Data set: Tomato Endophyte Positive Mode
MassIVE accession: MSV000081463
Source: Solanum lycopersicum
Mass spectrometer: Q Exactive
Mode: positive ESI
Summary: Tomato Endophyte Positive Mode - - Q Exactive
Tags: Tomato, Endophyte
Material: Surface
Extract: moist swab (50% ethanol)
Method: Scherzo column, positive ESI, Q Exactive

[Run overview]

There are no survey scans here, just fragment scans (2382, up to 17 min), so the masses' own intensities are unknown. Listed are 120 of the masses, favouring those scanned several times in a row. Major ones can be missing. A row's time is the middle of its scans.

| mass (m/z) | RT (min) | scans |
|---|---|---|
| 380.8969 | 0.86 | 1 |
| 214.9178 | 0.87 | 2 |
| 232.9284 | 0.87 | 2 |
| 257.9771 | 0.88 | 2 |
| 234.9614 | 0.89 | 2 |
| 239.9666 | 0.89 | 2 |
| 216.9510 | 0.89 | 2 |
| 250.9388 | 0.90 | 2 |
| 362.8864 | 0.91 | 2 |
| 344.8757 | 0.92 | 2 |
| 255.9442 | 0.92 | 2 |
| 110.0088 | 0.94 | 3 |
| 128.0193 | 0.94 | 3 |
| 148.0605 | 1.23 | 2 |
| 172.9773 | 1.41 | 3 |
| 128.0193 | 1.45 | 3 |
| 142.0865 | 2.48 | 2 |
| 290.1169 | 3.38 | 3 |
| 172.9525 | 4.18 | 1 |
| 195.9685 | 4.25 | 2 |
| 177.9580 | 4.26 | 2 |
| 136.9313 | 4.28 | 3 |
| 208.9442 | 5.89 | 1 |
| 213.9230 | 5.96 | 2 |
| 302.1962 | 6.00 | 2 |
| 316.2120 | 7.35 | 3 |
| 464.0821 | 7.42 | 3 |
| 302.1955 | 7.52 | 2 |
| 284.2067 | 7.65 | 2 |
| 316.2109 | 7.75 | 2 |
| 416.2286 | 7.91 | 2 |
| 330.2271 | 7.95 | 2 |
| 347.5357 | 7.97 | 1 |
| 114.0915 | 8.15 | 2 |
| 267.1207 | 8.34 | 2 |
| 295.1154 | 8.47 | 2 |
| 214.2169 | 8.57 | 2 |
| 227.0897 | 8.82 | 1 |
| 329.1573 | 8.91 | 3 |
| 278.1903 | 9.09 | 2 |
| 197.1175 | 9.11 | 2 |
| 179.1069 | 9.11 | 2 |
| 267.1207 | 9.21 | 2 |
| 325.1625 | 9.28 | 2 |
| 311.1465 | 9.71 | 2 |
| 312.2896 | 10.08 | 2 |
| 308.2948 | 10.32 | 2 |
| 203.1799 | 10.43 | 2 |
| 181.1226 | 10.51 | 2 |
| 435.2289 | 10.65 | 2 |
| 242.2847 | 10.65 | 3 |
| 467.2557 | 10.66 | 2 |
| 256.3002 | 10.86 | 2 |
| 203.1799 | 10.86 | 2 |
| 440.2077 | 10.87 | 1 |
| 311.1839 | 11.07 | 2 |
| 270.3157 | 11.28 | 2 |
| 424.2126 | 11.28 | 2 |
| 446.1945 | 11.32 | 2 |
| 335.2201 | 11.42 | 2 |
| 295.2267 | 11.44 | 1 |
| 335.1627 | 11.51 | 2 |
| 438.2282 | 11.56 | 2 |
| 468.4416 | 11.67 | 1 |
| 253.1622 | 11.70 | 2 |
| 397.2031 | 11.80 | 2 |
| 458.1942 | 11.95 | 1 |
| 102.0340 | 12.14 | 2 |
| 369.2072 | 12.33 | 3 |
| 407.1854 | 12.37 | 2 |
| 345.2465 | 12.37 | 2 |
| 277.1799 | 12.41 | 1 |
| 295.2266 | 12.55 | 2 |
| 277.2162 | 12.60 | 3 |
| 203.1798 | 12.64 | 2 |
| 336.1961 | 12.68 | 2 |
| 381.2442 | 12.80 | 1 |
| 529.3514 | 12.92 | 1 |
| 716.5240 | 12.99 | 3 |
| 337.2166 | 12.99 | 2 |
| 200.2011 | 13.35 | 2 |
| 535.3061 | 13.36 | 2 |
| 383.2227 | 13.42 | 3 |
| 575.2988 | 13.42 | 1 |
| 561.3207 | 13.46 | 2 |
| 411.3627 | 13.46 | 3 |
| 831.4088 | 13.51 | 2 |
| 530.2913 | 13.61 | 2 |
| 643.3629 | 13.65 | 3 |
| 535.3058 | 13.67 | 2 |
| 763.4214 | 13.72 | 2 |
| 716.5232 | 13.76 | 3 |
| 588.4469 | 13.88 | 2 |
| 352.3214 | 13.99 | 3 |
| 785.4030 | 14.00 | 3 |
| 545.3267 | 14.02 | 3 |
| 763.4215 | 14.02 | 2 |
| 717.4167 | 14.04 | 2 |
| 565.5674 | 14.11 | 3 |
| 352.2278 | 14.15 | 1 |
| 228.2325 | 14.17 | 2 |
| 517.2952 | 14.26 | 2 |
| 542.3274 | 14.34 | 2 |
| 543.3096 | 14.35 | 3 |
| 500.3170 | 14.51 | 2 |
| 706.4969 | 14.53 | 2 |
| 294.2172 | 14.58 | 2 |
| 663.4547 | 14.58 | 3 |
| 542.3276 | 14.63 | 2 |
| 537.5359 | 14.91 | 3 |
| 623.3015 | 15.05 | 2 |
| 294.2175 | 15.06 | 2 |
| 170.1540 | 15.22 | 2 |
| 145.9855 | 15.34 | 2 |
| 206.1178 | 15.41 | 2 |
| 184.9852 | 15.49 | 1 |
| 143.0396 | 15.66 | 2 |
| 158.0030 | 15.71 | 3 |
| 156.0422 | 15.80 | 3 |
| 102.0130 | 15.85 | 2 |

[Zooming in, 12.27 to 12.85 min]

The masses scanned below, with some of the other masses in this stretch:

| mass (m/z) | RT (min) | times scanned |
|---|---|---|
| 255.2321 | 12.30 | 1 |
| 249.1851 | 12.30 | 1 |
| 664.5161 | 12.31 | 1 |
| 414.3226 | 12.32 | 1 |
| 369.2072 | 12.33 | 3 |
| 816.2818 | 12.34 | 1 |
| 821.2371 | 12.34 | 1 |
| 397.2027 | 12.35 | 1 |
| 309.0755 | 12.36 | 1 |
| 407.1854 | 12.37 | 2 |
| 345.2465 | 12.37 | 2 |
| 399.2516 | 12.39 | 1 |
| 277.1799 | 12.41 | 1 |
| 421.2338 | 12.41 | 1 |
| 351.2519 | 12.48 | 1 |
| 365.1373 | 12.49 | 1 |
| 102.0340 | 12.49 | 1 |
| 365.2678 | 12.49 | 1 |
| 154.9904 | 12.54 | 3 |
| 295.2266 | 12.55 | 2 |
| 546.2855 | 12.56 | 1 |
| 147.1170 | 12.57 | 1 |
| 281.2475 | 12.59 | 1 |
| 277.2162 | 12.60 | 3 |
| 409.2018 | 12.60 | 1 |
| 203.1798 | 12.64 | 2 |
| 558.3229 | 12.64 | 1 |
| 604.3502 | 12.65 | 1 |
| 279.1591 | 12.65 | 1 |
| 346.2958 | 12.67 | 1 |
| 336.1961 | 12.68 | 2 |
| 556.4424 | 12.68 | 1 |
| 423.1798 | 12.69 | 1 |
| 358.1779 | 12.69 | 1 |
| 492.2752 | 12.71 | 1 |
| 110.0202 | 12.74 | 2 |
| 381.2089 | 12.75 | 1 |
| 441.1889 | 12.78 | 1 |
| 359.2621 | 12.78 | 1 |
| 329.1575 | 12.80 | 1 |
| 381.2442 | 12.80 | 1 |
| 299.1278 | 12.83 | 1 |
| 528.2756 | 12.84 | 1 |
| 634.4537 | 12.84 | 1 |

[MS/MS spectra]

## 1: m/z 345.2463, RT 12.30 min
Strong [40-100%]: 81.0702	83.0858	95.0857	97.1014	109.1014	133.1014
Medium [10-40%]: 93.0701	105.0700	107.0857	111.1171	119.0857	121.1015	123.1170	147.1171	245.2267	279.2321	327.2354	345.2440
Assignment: Precursor loses H2O to 327.2354. Ranked ion formulas (unconfirmed): C19H37O3S+, score 0.66. Assuming C19H37O3S+: assigned ions: 327.2354 C19H35O2S+, 279.2321 C18H31O2+, 245.2267 C18H29+, 147.1171 C11H15+, 133.1014 C10H13+, 123.1170 C9H15+, 121.1015 C9H13+, 119.0857 C9H11+, 111.1171 C8H15+, 109.1014 C8H13+, 107.0857 C8H11+, 105.0700 C8H9+, 97.1014 C7H13+, 95.0857 C7H11+, 93.0701 C7H9+, 83.0858 C6H11+, 81.0702 C6H9+. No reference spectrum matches.

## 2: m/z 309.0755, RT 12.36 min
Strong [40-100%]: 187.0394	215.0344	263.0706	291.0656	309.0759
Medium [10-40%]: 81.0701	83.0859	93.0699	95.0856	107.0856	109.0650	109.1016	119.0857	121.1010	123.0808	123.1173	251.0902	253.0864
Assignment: Ion C18H13O5+, likely [M+H]+ of C18H12O5; structure open.
Candidates for C18H12O5 [M+H]+, with the chance of each:
Oc1ccc(-c2c(O)cc3c(oc4ccc(O)cc43)c2O)cc1 (in silico), p=0.07
Oc1ccc(-c2cc(O)c3c(oc4ccc(O)cc43)c2O)cc1 (in silico), p=0.04
none of these, p=0.89
Annotated peaks:
187.0394 = C11H7O3+ loss of C7H6O2
215.0344 = C12H7O4+ loss of C6H6O
253.0864 = C16H13O3+ loss of C2O2
263.0706 = C17H11O3+ loss of CH2O2
291.0656 = C18H11O4+ loss of H2O
309.0759 = C18H13O5+ precursor

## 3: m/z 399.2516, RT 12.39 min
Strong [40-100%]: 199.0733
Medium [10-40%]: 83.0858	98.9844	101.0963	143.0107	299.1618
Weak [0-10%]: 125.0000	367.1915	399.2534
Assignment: Tentative: Tri(butoxyethyl)phosphate (C18H39O7P, [M+H]+), CCCCOCCOP(=O)(OCCOCCCC)OCCOCCCC, or a close isomer. Compound class: Organic phosphoric acids and derivatives.
Annotated peaks:
83.0858 = C6H11+
98.9844 = H4O4P+
101.0963 = C6H13O+
125.0000 = C2H6O4P+
143.0107 = C2H8O5P+
199.0733 = C6H16O5P+
299.1618 = C12H28O6P+ loss of C6H12O
399.2534 = C18H40O7P+ precursor

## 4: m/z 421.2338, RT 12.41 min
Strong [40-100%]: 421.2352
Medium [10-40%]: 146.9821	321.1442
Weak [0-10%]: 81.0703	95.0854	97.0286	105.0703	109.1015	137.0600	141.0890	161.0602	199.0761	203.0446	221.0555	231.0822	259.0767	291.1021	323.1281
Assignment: Comes out with scan 3, and together they fit one molecule, C18H39O7P, as [M+H]+ there and [M+Na]+ here. That would make the ion C18H39NaO7P+.
Candidates for C18H39O7P [M+Na]+, with the chance of each:
Tri(butoxyethyl)phosphate, CCCCOCCOP(=O)(OCCOCCCC)OCCOCCCC, p=0.16
none of these, p=0.84
Annotated peaks:
81.0703 = C6H9+
95.0854 = C7H11+
97.0286 = C5H5O2+
105.0703 = C8H9+
109.1015 = C8H13+
137.0600 = C8H9O2+
141.0890 = C6H14NaO2+
146.9821 = C2H5NaO4P+
161.0602 = C10H9O2+
203.0446 = C6H13NaO4P+
221.0555 = C6H15NaO5P+
321.1442 = C12H27NaO6P+ loss of C6H12O
421.2352 = C18H39NaO7P+ precursor

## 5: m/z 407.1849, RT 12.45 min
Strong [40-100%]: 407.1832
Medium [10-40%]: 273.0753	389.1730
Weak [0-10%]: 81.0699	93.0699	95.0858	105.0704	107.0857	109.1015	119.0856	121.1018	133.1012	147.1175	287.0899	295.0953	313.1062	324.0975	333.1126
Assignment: Precursor loses H2O to 389.1730. Low-mass fragments fit 147.1175 C11H15+, 133.1012 C10H13+, 121.1018 C9H13+, 119.0856 C9H11+, 109.1015 C8H13+, 107.0857 C8H11+, 105.0704 C8H9+, 95.0858 C7H11+, 93.0699 C7H9+, 81.0699 C6H9+. Ranked ion formulas (unconfirmed): C19H28N4O4P+, score 0.20; C17H31N2O7S+, score 0.17. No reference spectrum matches.

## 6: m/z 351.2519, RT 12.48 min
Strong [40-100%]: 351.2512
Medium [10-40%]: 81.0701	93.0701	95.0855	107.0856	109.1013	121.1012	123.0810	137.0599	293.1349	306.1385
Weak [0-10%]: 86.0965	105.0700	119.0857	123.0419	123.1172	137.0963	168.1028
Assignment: Low-mass fragments fit 123.1172 C9H15+, 123.0810 C8H11O+, 121.1012 C9H13+, 119.0857 C9H11+, 109.1013 C8H13+, 107.0856 C8H11+, 105.0700 C8H9+, 95.0855 C7H11+, 93.0701 C7H9+, 86.0965 C5H12N+, 81.0701 C6H9+. Often a marker: 86.0965 (leucine or isoleucine immonium); isomers are possible. Formula: undetermined. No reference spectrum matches.

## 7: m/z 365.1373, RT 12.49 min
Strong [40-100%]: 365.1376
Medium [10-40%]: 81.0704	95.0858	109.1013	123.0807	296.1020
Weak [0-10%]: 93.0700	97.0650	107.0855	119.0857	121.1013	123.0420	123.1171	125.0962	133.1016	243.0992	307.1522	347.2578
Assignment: Best ion formula, uncertain: C20H22NaO5+.
Annotated peaks:
81.0704 = C6H9+
93.0700 = C7H9+
95.0858 = C7H11+
97.0650 = C6H9O+
107.0855 = C8H11+
109.1013 = C8H13+
119.0857 = C9H11+
121.1013 = C9H13+
123.0420 = C5H8NaO2+
123.0807 = C8H11O+
123.1171 = C9H15+
125.0962 = C8H13O+
133.1016 = C10H13+
243.0992 = C13H16NaO3+ loss of C7H6O2
296.1020 = C16H17NaO4+•
365.1376 = C20H22NaO5+ precursor

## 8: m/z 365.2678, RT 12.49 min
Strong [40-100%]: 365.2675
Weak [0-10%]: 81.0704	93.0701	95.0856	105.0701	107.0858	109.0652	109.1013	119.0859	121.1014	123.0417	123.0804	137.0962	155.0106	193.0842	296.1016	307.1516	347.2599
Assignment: Ion formula C22H37O4+; adduct and structure open. This scan alone may not settle the call.
Annotated peaks:
81.0704 = C6H9+
93.0701 = C7H9+
95.0856 = C7H11+
105.0701 = C8H9+
107.0858 = C8H11+
109.0652 = C7H9O+
109.1013 = C8H13+
119.0859 = C9H11+
121.1014 = C9H13+
123.0804 = C8H11O+
137.0962 = C9H13O+
347.2599 = C22H35O3+ loss of H2O
365.2675 = C22H37O4+ precursor

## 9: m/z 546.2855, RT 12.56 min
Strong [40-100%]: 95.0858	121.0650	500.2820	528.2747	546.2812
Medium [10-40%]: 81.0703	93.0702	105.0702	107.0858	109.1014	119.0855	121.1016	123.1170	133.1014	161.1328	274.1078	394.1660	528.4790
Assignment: Best ion formula, uncertain: C33H40NO6+.
Candidates for C33H39NO6 [M+H]+, with the chance of each:
ansalactam D, CC1=CC(C)C=C(C)C2C3(C)OC24CC2(NC(=O)C(CC(C)C)C2C(C)C1=O)C(=O)c1cc(C)c(O)c(c14)C3=O, p=0.14
none of these, p=0.86
Annotated peaks:
81.0703 = C6H9+
93.0702 = C7H9+
95.0858 = C7H11+
105.0702 = C8H9+
107.0858 = C8H11+
109.1014 = C8H13+
119.0855 = C9H11+
121.0650 = C8H9O+
121.1016 = C9H13+
123.1170 = C9H15+
133.1014 = C10H13+
161.1328 = C12H17+
274.1078 = C15H16NO4+
394.1660 = C23H24NO5+ loss of C10H16O
500.2820 = C32H38NO4+ loss of CH2O2
528.2747 = C33H38NO5+ loss of H2O
546.2812 = C33H40NO6+ precursor

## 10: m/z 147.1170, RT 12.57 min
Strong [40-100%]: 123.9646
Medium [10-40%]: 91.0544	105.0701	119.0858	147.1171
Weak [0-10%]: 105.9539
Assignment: Best ion formula, uncertain: C11H15+. Much of the strong signal is not assigned to this ion.

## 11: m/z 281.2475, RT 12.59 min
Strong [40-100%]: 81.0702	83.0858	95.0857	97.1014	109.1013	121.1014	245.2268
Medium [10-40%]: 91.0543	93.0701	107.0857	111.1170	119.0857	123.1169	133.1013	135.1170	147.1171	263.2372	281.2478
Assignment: Ion formula C18H33O2+; adduct and structure open. Class: Fatty Acyls.
Annotated peaks:
81.0702 = C6H9+
83.0858 = C6H11+ loss of C12H22O2
91.0543 = C7H7+
93.0701 = C7H9+ loss of C11H24O2
95.0857 = C7H11+ loss of C11H22O2
97.1014 = C7H13+ loss of C11H20O2
107.0857 = C8H11+ loss of C10H22O2
109.1013 = C8H13+ loss of C10H20O2
111.1170 = C8H15+ loss of C10H18O2
119.0857 = C9H11+
121.1014 = C9H13+ loss of C9H20O2
123.1169 = C9H15+ loss of C9H18O2
133.1013 = C10H13+
135.1170 = C10H15+ loss of C8H18O2
147.1171 = C11H15+
245.2268 = C18H29+ loss of 2 H2O
263.2372 = C18H31O+ loss of H2O
281.2478 = C18H33O2+ precursor

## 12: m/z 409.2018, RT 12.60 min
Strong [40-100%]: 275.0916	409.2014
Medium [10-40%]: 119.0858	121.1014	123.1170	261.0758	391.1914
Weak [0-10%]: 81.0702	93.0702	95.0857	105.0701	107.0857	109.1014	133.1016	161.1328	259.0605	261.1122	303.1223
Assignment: Ion formula C25H29O5+; adduct and structure open.
Annotated peaks:
81.0702 = C6H9+
93.0702 = C7H9+
95.0857 = C7H11+
105.0701 = C8H9+
107.0857 = C8H11+
109.1014 = C8H13+
119.0858 = C9H11+
121.1014 = C9H13+
123.1170 = C9H15+
133.1016 = C10H13+
161.1328 = C12H17+
259.0605 = C14H11O5+ loss of C11H18
261.0758 = C14H13O5+ loss of C11H16
261.1122 = C15H17O4+ loss of C10H12O
275.0916 = C15H15O5+ loss of C10H14
303.1223 = C17H19O5+ loss of C8H10
391.1914 = C25H27O4+ loss of H2O
409.2014 = C25H29O5+ precursor

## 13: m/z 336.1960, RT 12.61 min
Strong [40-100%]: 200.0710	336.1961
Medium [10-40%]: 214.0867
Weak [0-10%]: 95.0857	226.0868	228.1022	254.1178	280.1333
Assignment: Tentatively CC=CC1Oc2c(-c3ccccc3)c[nH]c(=O)c2C2C(C)CCCC12 (C22H25NO2, [M+H]+).
Candidates for C22H25NO2 [M+H]+, with the chance of each:
CC=CC1Oc2c(-c3ccccc3)c[nH]c(=O)c2C2C(C)CCCC12, p=0.59
CC1CCCC2C=CC(C)C3(C(=O)NC=C(c4ccccc4)C3=O)C12, p=0.03
none of these, p=0.38
Annotated peaks:
95.0857 = C7H11+
200.0710 = C12H10NO2+ loss of C10H16
214.0867 = C13H12NO2+ loss of C9H14
226.0868 = C14H12NO2+ loss of C8H14
228.1022 = C14H14NO2+ loss of C8H12
254.1178 = C16H16NO2+ loss of C6H10
280.1333 = C18H18NO2+ loss of C4H8
336.1961 = C22H26NO2+ precursor

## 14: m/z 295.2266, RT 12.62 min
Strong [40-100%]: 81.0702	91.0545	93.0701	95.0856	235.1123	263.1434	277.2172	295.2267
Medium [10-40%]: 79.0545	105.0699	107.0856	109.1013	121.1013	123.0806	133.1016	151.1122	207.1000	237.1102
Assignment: Ion formula C18H31O3+; adduct and structure open.
Annotated peaks:
79.0545 = C6H7+
81.0702 = C6H9+
91.0545 = C7H7+
93.0701 = C7H9+
95.0856 = C7H11+
105.0699 = C8H9+ loss of C10H22O3
107.0856 = C8H11+ loss of C10H20O3
109.1013 = C8H13+ loss of C10H18O3
121.1013 = C9H13+ loss of C9H18O3
123.0806 = C8H11O+ loss of C10H20O2
133.1016 = C10H13+ loss of C8H18O3
151.1122 = C10H15O+ loss of C8H16O2
277.2172 = C18H29O2+ loss of H2O
295.2267 = C18H31O3+ precursor

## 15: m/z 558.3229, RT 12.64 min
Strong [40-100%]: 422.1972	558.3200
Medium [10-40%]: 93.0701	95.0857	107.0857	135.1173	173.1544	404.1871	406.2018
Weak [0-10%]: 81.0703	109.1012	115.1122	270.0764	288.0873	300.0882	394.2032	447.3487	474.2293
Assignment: Ranked ion formulas (unconfirmed): C35H44NO5+, score 0.67. Assuming C35H44NO5+: peaks explained: 474.2293 C29H32NO5+, 422.1972 C25H28NO5+, 406.2018 C25H28NO4+, 404.1871 C25H26NO4+, 394.2032 C24H28NO4+, 300.0882 C16H14NO5+, 288.0873 C15H14NO5+, 270.0764 C15H12NO4+, 173.1544 C10H21O2+, 135.1173 C10H15+, 115.1122 C7H15O+, 109.1012 C8H13+, 107.0857 C8H11+, 95.0857 C7H11+, 93.0701 C7H9+, 81.0703 C6H9+. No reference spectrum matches.

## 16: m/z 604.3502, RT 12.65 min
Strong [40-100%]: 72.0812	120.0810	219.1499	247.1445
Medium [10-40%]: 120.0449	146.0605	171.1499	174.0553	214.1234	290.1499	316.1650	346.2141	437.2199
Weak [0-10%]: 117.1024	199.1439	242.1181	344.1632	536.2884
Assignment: Tentatively Nidulanin A, C=CC(C)(C)Nc1ccccc1C(=O)CC1NC(=O)C(C(C)C)NC(=O)C(C(C)C)NC(=O)C(Cc2ccccc2)NC1=O or a related isomer (C34H45N5O5, [M+H]+). Class: Carboxylic acids and derivatives.
Annotated peaks:
72.0812 = C4H10N+
117.1024 = C5H13N2O+
120.0449 = C7H6NO+
120.0810 = C8H10N+
146.0605 = C9H8NO+
171.1499 = C9H19N2O+
174.0553 = C10H8NO2+
199.1439 = C10H19N2O2+
214.1234 = C14H16NO+
219.1499 = C13H19N2O+
242.1181 = C15H16NO2+
247.1445 = C14H19N2O2+
290.1499 = C15H20N3O3+
316.1650 = C17H22N3O3+
346.2141 = C19H28N3O3+
437.2199 = C24H29N4O4+ loss of C10H17NO
536.2884 = C29H38N5O5+ loss of C5H8

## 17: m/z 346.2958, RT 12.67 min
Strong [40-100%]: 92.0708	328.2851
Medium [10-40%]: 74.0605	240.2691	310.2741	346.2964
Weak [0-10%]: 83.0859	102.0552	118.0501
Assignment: Ion C19H40NO4+, likely [M+H]+ of C19H39NO4; structure open. Class: Fatty Acyls.
Candidates for C19H39NO4 [M+H]+, with the chance of each:
CCCCCCCCCCCCCCC(O)C(=O)NC(CO)CO (in silico), p=0.16
none of these, p=0.84
Annotated peaks:
74.0605 = C3H8NO+
83.0859 = C6H11+
92.0708 = C3H10NO2+
102.0552 = C4H8NO2+
118.0501 = C4H8NO3+
240.2691 = C16H34N+ loss of C3H6O4
310.2741 = C19H36NO2+ loss of 2 H2O
328.2851 = C19H38NO3+ loss of H2O
346.2964 = C19H40NO4+ precursor

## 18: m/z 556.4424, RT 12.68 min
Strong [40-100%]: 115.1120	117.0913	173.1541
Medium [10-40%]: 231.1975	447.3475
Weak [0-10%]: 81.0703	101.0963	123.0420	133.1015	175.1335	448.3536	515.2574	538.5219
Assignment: Ion C28H62NO9+, likely [M+NH4]+ of C28H58O9; structure open. Class: Organooxygen compounds.
Candidates for C28H58O9 [M+NH4]+, with the chance of each:
CCCCOCC(C)OCC(C)OCC(C)OCC(C)OCC(C)OCC(C)OCC(C)OCC(C)O, p=0.26
CCCCOC(C)COC(C)COC(C)COC(C)COC(C)COC(C)COC(C)COC(C)CO, p=0.06
none of these, p=0.68
Annotated peaks:
81.0703 = C6H9+
101.0963 = C6H13O+
115.1120 = C7H15O+
117.0913 = C6H13O2+
133.1015 = C10H13+
173.1541 = C10H21O2+
175.1335 = C9H19O3+
231.1975 = C16H25N+•

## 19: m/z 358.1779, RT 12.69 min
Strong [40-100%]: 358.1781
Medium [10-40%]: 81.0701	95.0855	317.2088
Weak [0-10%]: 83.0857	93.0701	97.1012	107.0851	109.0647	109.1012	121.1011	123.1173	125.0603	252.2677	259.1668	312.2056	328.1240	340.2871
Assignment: Appears at about the same time as scan 13, and together they fit one molecule, C22H25NO2, as [M+H]+ there and [M+Na]+ here. Tentatively CC=CC1Oc2c(-c3ccccc3)c[nH]c(=O)c2C2C(C)CCCC12 (C22H25NO2, [M+Na]+). Another ion of the same compound would help confirm this.
Annotated peaks:
81.0701 = C6H9+
83.0857 = C6H11+
93.0701 = C7H9+
95.0855 = C7H11+
97.1012 = C7H13+
107.0851 = C8H11+
109.0647 = C7H9O+
109.1012 = C8H13+
121.1011 = C9H13+
123.1173 = C9H15+
125.0603 = C7H9O2+
358.1781 = C22H25NNaO2+ precursor

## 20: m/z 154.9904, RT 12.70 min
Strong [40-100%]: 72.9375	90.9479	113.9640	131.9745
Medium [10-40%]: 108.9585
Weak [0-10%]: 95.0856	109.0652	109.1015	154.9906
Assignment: Reads as inorganic or metal-containing ion.

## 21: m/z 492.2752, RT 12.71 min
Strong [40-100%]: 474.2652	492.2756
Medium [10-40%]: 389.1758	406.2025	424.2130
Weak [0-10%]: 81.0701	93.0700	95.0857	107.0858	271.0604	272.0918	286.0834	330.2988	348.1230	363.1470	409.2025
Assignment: Best ion formula, uncertain: C30H38NO5+.
Annotated peaks:
81.0701 = C6H9+
93.0700 = C7H9+
95.0857 = C7H11+
107.0858 = C8H11+
271.0604 = C15H11O5+
272.0918 = C15H14NO4+
348.1230 = C21H18NO4+ loss of C9H20O
389.1758 = C25H25O4+ loss of C5H13NO
406.2025 = C25H28NO4+ loss of C5H10O
409.2025 = C25H29O5+ loss of C5H9N
424.2130 = C25H30NO5+ loss of C5H8
474.2652 = C30H36NO4+ loss of H2O
492.2756 = C30H38NO5+ precursor

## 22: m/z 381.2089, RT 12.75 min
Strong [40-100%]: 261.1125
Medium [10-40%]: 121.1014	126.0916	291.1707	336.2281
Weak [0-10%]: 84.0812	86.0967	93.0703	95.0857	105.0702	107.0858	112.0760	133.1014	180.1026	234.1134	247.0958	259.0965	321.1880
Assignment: Low-mass fragments fit 121.1014 C9H13+, 107.0858 C8H11+, 105.0702 C8H9+, 95.0857 C7H11+, 86.0967 C5H12N+, 84.0812 C5H10N+. Formula: undetermined. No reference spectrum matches.

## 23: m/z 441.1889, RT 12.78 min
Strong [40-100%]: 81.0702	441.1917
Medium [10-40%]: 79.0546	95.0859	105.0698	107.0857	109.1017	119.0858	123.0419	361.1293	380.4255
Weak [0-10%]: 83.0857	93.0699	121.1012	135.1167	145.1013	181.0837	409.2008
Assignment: Low-mass fragments fit 145.1013 C11H13+, 135.1167 C10H15+, 121.1012 C9H13+, 119.0858 C9H11+, 109.1017 C8H13+, 107.0857 C8H11+, 105.0698 C8H9+, 95.0859 C7H11+, 93.0699 C7H9+, 83.0857 C6H11+, 81.0702 C6H9+, 79.0546 C6H7+. Formula: undetermined. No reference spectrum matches.

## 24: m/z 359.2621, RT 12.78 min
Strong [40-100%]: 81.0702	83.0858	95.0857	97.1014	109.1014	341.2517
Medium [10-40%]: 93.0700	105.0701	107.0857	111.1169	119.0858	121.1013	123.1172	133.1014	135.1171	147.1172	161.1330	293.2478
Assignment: Precursor loses H2O to 341.2517. Ranked ion formulas (unconfirmed): C20H39O3S+, score 0.70. Assuming C20H39O3S+: fragments: 341.2517 C20H37O2S+, 293.2478 C19H33O2+, 161.1330 C12H17+, 147.1172 C11H15+, 135.1171 C10H15+, 133.1014 C10H13+, 123.1172 C9H15+, 121.1013 C9H13+, 119.0858 C9H11+, 111.1169 C8H15+, 109.1014 C8H13+, 107.0857 C8H11+, 105.0701 C8H9+, 97.1014 C7H13+, 95.0857 C7H11+, 93.0700 C7H9+, 83.0858 C6H11+, 81.0702 C6H9+. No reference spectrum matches.

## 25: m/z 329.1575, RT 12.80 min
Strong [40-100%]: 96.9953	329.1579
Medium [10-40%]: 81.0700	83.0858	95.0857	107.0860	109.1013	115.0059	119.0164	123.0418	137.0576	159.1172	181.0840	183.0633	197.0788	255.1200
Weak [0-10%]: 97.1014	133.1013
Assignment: Best ion formula, uncertain: C14H26NaO7+. Another ion of the same compound would help confirm this.
Annotated peaks:
81.0700 = C6H9+
83.0858 = C6H11+
95.0857 = C7H11+
97.1014 = C7H13+
107.0860 = C8H11+
109.1013 = C8H13+
123.0418 = C5H8NaO2+
133.1013 = C10H13+
137.0576 = C6H10NaO2+ loss of C8H16O5
159.1172 = C12H15+
181.0840 = C8H14NaO3+ loss of C6H12O4
183.0633 = C7H12NaO4+ loss of C7H14O3
197.0788 = C8H14NaO4+ loss of C6H12O3
255.1200 = C11H20NaO5+ loss of C3H6O2
329.1579 = C14H26NaO7+ precursor

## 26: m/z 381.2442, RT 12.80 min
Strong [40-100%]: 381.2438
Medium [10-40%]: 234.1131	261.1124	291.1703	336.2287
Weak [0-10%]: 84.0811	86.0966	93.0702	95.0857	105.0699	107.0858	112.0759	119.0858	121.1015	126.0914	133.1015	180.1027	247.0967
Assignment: Low-mass fragments fit 133.1015 C10H13+, 121.1015 C9H13+, 119.0858 C9H11+, 107.0858 C8H11+, 105.0699 C8H9+, 95.0857 C7H11+, 93.0702 C7H9+, 86.0966 C5H12N+, 84.0811 C5H10N+. Often a marker: 86.0966 (leucine or isoleucine immonium), 84.0811 (lysine or pipecolate immonium); isomers are possible. Formula: undetermined. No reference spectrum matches.

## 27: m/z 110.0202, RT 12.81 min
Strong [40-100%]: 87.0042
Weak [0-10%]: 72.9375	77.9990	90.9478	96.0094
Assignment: Reads as inorganic or metal-containing ion.

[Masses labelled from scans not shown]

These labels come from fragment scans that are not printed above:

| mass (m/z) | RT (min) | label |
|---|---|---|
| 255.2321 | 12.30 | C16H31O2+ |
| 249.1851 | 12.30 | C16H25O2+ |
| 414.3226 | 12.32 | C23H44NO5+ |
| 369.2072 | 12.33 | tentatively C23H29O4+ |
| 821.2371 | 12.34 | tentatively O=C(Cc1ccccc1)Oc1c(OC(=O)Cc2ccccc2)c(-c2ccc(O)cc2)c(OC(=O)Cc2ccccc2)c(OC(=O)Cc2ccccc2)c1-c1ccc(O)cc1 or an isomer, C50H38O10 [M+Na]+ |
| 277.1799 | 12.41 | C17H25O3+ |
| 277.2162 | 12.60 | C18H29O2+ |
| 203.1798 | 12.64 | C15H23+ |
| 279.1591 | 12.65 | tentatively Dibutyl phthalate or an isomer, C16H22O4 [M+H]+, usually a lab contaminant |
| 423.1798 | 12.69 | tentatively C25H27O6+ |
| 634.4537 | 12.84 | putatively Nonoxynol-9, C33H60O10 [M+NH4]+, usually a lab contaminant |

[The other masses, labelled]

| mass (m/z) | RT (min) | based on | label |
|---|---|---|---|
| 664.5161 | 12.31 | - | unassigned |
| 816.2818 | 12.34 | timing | probably [M+NH4]+ of the molecule that gives 821.2371 (C50H38O10) |
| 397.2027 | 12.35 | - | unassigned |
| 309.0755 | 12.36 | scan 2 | probably C18H12O5 [M+H]+ |
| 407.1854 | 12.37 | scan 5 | unassigned |
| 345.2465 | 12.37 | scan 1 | unassigned |
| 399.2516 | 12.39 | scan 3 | tentatively Tri(butoxyethyl)phosphate or an isomer, C18H39O7P [M+H]+, usually a lab contaminant |
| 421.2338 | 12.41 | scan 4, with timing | probably [M+Na]+ of the molecule that gives 399.2516 (tentatively Tri(butoxyethyl)phosphate or an isomer), usually a lab contaminant |
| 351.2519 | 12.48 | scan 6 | unassigned |
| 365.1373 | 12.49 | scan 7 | tentatively C20H22NaO5+ |
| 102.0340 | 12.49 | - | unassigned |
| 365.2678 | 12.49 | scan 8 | probably C22H37O4+ |
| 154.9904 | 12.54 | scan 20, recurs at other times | probably an inorganic or metal-containing ion (perhaps background, or a peak's tail) |
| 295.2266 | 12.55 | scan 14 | C18H31O3+ |
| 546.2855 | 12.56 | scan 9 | tentatively C33H40NO6+ |
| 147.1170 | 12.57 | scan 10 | tentatively C11H15+ (the spectrum may be mixed) |
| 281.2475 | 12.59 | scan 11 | C18H33O2+ |
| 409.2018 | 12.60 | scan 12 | C25H29O5+ |
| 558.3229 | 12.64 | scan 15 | unassigned |
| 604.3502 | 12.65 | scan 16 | tentatively Nidulanin A or an isomer, C34H45N5O5 [M+H]+ |
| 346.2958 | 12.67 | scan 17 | probably C19H39NO4 [M+H]+ |
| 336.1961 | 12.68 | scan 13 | tentatively CC=CC1Oc2c(-c3ccccc3)c[nH]c(=O)c2C2C(C)CCCC12, C22H25NO2 [M+H]+ |
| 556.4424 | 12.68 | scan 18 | probably C28H58O9 [M+NH4]+ |
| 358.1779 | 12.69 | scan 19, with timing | probably [M+Na]+ of the molecule that gives 336.1961 (C22H25NO2) |
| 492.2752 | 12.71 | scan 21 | tentatively C30H38NO5+ |
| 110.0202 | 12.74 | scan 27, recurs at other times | probably an inorganic or metal-containing ion (perhaps background, or a peak's tail) |
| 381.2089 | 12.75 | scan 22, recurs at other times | unassigned (perhaps background, or a peak's tail) |
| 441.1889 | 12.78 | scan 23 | unassigned |
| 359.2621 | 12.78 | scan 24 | unassigned |
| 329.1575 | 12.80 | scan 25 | tentatively C14H26NaO7+ |
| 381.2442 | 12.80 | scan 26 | unassigned |
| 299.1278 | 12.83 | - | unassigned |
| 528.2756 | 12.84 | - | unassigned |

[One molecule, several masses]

- At 12.34 min, 2 masses probably come from one molecule, tentatively O=C(Cc1ccccc1)Oc1c(OC(=O)Cc2ccccc2)c(-c2ccc(O)cc2)c(OC(=O)Cc2ccccc2)c(OC(=O)Cc2ccccc2)c1-c1ccc(O)cc1 or an isomer (C50H38O10): 821.2371 [M+Na]+ and 816.2818 [M+NH4]+.
- At 12.39 min, 2 masses probably come from one molecule, tentatively Tri(butoxyethyl)phosphate or an isomer (C18H39O7P), usually a lab contaminant: 399.2516 [M+H]+ and 421.2338 [M+Na]+.
- At 12.68 min, 2 masses probably come from one molecule, tentatively CC=CC1Oc2c(-c3ccccc3)c[nH]c(=O)c2C2C(C)CCCC12 (C22H25NO2): 336.1961 [M+H]+ and 358.1779 [M+Na]+.